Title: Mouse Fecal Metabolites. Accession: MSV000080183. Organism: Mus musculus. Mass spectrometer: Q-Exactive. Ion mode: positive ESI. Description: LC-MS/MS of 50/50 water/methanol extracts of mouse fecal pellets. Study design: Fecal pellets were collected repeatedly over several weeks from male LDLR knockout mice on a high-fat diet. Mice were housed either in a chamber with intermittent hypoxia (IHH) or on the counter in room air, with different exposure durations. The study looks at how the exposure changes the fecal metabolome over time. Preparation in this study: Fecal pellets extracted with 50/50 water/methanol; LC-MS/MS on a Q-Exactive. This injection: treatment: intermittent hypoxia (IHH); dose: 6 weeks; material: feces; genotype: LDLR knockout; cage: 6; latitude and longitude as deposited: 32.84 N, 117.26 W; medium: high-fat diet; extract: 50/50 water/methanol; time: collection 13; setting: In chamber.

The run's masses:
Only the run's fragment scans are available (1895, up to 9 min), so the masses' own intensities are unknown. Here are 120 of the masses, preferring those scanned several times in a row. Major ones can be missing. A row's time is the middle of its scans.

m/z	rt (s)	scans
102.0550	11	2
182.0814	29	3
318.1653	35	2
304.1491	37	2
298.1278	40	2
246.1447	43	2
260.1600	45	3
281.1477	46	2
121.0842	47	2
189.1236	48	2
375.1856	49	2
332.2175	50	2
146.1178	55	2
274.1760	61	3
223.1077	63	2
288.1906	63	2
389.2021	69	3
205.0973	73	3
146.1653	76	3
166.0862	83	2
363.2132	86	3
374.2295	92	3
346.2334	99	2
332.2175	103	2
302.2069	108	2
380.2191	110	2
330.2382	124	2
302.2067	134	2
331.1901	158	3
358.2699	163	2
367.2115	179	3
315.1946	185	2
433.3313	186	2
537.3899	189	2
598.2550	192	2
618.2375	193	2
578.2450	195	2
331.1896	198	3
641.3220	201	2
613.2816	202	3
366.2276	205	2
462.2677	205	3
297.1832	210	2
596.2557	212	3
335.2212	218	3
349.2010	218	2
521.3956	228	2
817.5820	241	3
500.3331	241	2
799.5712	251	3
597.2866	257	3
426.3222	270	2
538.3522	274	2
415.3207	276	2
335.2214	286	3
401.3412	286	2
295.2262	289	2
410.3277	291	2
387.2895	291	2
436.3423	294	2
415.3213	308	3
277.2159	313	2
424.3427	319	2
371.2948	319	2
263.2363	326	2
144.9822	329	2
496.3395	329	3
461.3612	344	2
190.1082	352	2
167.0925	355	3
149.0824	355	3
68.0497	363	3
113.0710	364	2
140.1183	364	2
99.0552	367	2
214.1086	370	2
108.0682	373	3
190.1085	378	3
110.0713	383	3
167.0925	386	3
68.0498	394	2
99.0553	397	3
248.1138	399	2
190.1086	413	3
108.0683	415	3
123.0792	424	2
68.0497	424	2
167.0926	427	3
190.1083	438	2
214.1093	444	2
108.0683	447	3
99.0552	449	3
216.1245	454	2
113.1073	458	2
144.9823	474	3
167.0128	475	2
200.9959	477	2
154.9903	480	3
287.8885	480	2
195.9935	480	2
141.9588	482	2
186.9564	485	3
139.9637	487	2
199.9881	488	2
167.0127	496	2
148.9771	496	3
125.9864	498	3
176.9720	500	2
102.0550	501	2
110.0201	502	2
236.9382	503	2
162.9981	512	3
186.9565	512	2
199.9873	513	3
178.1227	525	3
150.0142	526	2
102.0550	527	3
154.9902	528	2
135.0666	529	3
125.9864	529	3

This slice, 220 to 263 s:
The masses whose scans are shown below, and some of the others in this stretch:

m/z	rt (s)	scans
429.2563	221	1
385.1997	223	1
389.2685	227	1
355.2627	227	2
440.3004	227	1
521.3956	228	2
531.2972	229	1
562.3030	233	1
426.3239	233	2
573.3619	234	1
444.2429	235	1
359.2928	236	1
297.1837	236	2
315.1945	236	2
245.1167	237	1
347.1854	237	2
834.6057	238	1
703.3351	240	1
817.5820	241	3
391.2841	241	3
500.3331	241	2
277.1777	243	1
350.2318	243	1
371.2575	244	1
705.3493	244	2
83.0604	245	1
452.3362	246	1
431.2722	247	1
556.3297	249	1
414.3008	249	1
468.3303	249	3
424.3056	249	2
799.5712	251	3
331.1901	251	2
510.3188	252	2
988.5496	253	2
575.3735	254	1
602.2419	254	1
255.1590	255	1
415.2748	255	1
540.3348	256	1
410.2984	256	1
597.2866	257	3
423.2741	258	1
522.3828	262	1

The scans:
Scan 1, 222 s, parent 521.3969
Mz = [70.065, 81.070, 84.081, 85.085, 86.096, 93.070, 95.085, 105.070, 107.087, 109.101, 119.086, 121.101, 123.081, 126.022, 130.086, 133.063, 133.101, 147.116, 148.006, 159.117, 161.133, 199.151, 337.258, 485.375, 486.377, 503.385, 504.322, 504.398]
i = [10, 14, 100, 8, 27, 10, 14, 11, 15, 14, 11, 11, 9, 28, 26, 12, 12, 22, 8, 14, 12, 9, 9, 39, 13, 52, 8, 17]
Likely formula C30H52N2O5 ([M+H]+, ion C30H53N2O5+).

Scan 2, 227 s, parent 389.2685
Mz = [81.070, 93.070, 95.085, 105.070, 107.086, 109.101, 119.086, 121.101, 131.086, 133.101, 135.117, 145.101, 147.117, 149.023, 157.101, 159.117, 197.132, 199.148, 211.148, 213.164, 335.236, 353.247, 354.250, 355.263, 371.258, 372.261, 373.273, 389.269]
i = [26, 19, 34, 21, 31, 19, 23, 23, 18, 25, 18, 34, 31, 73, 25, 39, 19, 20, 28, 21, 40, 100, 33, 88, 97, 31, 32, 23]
Composition C24H37O4+; not identified further. Likely class: Steroids and steroid derivatives.

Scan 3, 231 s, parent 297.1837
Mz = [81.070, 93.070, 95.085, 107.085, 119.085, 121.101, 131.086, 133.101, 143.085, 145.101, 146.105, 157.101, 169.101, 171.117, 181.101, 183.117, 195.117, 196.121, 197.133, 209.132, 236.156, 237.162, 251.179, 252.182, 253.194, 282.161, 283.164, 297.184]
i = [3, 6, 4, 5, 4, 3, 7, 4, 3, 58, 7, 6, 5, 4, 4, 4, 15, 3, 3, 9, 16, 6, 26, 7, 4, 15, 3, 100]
Composition C20H25O2+; not identified further.

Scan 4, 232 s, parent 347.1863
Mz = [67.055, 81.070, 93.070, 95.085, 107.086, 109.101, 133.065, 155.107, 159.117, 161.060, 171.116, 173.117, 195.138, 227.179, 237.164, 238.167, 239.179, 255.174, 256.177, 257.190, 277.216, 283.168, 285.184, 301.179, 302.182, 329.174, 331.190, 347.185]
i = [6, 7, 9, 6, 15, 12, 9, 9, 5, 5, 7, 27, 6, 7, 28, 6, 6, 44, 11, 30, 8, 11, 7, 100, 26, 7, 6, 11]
Composition C20H27O5+; not identified further.

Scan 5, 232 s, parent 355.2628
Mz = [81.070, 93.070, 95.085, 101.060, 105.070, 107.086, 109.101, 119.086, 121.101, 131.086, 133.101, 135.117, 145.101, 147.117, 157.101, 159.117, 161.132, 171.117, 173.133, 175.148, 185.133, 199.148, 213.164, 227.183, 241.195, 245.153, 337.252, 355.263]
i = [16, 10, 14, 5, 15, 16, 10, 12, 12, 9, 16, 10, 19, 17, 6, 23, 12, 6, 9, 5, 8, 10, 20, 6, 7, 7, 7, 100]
Composition C24H35O2+; not identified further. Likely class: Steroids and steroid derivatives. Possibly formed in the source.

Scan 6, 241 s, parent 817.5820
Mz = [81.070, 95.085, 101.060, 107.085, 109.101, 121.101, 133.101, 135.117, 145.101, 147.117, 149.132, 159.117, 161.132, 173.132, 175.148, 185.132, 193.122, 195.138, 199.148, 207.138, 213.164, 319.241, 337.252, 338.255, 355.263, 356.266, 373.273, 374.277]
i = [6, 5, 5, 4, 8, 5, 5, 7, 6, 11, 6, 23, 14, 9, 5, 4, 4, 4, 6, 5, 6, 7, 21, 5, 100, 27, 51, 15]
Composition C48H81O10+; not identified further. Likely class: Steroids and steroid derivatives.

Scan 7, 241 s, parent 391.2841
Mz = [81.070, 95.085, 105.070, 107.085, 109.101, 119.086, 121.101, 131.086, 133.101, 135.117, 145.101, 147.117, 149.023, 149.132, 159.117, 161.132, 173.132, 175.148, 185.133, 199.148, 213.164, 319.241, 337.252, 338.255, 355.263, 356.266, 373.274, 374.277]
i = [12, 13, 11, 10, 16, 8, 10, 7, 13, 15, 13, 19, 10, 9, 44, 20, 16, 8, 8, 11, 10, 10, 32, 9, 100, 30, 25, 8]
Likely formula C24H38O4 ([M+H]+, ion C24H39O4+). Likely class: Steroids and steroid derivatives.
Possible structures for C24H38O4 [M+H]+ (probability): 3beta,6beta-Dihydroxychol-4-en-24-oic Acid, CC(CCC(=O)O)C1CCC2C3CC(O)C4=CC(O)CCC4(C)C3CCC12C: 0.06 | 3beta,7beta-Dihydroxychol-5-en-24-oic Acid, CC(CCC(=O)O)C1CCC2C3C(O)C=C4CC(O)CCC4(C)C3CCC12C: 0.06 | not listed: 0.88

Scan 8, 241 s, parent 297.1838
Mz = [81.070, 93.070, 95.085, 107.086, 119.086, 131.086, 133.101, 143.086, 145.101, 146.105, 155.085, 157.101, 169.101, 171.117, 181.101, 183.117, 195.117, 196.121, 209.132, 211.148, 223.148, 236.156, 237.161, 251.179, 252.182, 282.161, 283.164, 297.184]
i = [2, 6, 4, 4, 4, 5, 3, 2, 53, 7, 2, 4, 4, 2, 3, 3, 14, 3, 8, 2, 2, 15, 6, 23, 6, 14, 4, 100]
Composition C20H25O2+; not identified further. Likely class: Prenol lipids.

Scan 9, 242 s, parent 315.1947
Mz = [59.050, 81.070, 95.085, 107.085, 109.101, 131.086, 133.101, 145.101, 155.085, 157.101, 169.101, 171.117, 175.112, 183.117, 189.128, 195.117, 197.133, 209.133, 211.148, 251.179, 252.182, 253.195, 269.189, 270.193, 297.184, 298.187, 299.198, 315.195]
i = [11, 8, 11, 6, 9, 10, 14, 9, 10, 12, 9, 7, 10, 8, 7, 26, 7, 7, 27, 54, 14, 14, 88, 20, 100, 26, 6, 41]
Fragments: 297.184 C20H25O2+, 269.189 C19H25O+, 253.195 C19H25+, 251.179 C19H23+, 211.148 C16H19+, 195.117 C15H15+. Composition C20H27O3+; not identified further.

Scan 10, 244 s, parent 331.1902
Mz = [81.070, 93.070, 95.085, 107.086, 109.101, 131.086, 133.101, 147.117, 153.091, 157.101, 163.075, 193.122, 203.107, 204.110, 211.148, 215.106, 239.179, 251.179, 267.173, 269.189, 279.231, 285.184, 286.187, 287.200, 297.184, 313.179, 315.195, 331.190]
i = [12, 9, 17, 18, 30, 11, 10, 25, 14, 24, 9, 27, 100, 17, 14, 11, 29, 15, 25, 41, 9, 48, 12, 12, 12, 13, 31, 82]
Likely formula C20H26O4 ([M+H]+, ion C20H27O4+). Likely class: Prenol lipids.
Possible structures for C20H26O4 [M+H]+ (probability): CC(C(=O)O)c1ccc2c(c1)CCC1C(C)(C(=O)O)CCCC21C: 0.11 | 15-Hydroxy-7-oxodehydroabietic acid, CC(C)(O)c1ccc2c(c1)C(=O)CC1C(C)(C(=O)O)CCCC21C: 0.06 | not listed: 0.83

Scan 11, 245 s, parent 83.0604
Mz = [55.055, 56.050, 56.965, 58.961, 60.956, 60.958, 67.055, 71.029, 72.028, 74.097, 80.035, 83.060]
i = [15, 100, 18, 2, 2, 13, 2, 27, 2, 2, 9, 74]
Likely formula C4H6N2 ([M+H]+, ion C4H7N2+).
Possible structures for C4H6N2 [M+H]+ (probability): Fomepizole, Cc1cn[nH]c1: 0.48 | 4-methylimidazole, Cc1cnc[nH]1: 0.06 | not listed: 0.46

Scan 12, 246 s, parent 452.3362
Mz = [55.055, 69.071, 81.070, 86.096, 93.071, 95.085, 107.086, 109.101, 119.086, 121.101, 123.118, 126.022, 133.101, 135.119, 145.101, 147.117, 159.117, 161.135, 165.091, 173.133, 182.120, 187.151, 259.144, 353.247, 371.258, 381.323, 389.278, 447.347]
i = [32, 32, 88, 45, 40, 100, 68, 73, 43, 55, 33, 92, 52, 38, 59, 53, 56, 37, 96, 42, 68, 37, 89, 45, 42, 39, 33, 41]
Assigned product ions: 165.091 C10H13O2+, 95.085 C7H11+. Best ion formula, uncertain: C26H46NO5+.

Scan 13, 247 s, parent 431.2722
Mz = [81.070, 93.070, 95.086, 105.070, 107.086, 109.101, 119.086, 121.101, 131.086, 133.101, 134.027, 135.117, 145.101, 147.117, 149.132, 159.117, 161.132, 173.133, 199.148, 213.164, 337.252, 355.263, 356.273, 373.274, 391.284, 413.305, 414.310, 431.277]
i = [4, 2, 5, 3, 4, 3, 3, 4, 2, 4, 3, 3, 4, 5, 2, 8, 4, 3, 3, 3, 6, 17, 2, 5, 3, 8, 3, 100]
Low-mass fragments fit 161.132 C12H17+, 159.117 C12H15+, 147.117 C11H15+, 107.086 C8H11+, 95.086 C7H11+. Formula: undetermined. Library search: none.

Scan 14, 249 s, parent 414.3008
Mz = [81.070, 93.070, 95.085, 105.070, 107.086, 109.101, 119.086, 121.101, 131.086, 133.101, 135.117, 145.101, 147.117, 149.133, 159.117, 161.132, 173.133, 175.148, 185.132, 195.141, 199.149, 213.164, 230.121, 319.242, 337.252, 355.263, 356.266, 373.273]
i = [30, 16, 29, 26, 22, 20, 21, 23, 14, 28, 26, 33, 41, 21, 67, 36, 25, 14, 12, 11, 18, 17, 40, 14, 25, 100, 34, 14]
Tentatively Glycoursodeoxycholic acid, CC(CCC(=O)NCC(=O)O)C1CCC2C3C(O)CC4CC(O)CCC4(C)C3CCC12C or a related isomer (C26H43NO5, [M+H-2H2O]+). Likely class: Steroids and steroid derivatives.
Possible structures (probability): Glycoursodeoxycholic acid, CC(CCC(=O)NCC(=O)O)C1CCC2C3C(O)CC4CC(O)CCC4(C)C3CCC12C as [M+H-2H2O]+: 0.20 | Glycohyodeoxycholic acid, CC(CCC(=O)NCC(=O)O)C1CCC2C3CC(O)C4CC(O)CCC4(C)C3CCC12C as [M+H-2H2O]+: 0.08 | CC(CCC(=O)O)C1CCC2C3C(O)CC4CC(OC(=O)CN)CCC4(C)C3CCC12C as [M+H-2H2O]+: 0.07 | CC(CCC(=O)NCC(=O)O)C1CCC2C3CC=C4CC(O)CCC4(C)C3CCC12C as [M+H-H2O]+: 0.04 | not listed: 0.61

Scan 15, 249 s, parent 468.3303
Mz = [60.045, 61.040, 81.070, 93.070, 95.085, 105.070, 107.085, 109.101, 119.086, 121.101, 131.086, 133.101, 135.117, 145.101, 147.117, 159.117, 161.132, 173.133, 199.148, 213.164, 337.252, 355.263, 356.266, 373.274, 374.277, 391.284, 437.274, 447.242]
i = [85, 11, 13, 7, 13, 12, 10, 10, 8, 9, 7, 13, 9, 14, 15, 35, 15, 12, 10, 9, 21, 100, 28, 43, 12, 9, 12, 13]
Composition C26H46NO6+; not identified further. Likely class: Steroids and steroid derivatives.

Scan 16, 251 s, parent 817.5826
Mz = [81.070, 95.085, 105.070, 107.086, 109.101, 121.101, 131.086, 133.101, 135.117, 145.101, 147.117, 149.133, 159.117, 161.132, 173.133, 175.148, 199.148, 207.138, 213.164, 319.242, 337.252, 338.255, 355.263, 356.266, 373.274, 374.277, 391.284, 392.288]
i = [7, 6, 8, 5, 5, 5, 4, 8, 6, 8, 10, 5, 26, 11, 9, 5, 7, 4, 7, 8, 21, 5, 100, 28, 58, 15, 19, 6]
Composition C48H81O10+; not identified further. Likely class: Steroids and steroid derivatives.

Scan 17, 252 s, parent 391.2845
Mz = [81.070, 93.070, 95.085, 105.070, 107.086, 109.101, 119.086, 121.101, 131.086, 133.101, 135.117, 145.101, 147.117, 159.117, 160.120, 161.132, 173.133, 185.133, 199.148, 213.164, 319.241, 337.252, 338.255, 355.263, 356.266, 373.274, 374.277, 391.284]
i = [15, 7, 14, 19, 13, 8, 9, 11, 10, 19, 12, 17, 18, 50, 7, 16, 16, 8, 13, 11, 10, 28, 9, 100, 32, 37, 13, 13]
Fragments: 373.274 C24H37O3+, 355.263 C24H35O2+, 159.117 C12H15+. Composition C24H39O4+; not identified further. Likely class: Steroids and steroid derivatives.

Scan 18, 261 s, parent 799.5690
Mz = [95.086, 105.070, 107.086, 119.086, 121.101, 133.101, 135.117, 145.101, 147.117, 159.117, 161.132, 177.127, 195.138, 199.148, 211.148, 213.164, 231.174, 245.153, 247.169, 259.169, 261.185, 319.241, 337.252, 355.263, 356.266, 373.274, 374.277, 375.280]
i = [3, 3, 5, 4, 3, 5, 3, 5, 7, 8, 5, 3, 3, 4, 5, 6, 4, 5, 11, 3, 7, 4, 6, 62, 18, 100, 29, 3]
Best ion formula, uncertain: C48H79O9+. This ion alone may not settle the call.

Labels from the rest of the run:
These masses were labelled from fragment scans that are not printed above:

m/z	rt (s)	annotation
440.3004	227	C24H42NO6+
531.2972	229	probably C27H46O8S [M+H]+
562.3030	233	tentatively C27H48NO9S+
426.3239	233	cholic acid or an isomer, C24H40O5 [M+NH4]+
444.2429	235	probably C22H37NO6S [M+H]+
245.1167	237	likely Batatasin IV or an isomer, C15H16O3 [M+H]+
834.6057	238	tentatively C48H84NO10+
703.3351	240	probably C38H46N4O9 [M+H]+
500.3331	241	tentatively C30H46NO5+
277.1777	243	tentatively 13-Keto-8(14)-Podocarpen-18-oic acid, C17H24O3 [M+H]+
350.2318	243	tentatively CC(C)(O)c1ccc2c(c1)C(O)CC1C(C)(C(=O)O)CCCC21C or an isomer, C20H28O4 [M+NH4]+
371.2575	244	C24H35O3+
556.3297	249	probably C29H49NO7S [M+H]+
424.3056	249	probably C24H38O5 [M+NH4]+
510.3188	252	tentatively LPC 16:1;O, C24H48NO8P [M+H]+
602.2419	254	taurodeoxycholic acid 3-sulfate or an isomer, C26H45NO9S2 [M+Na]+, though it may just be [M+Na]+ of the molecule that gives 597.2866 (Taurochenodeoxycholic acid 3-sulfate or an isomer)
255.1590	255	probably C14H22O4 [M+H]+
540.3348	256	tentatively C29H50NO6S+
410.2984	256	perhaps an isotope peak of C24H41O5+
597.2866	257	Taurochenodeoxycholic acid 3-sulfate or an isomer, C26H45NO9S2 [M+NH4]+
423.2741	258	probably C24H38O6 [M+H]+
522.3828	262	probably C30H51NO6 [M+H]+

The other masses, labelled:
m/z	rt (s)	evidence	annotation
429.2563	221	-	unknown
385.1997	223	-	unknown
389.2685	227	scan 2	C24H37O4+
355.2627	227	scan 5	C24H35O2+
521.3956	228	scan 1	probably C30H52N2O5 [M+H]+
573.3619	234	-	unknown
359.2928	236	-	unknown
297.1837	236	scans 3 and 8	C20H25O2+
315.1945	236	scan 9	C20H27O3+
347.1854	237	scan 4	C20H27O5+
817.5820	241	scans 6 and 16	C48H81O10+
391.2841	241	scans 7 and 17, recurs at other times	probably C24H38O4 [M+H]+ (perhaps background, or a peak's tail)
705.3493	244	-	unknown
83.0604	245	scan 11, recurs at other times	probably C4H6N2 [M+H]+ (perhaps background, or a peak's tail)
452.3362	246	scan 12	tentatively C26H46NO5+
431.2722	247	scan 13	unknown
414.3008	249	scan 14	tentatively Glycoursodeoxycholic acid or an isomer, C26H43NO5 [M+H-2H2O]+
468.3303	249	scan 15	C26H46NO6+
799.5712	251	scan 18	tentatively C48H79O9+
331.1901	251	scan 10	probably C20H26O4 [M+H]+
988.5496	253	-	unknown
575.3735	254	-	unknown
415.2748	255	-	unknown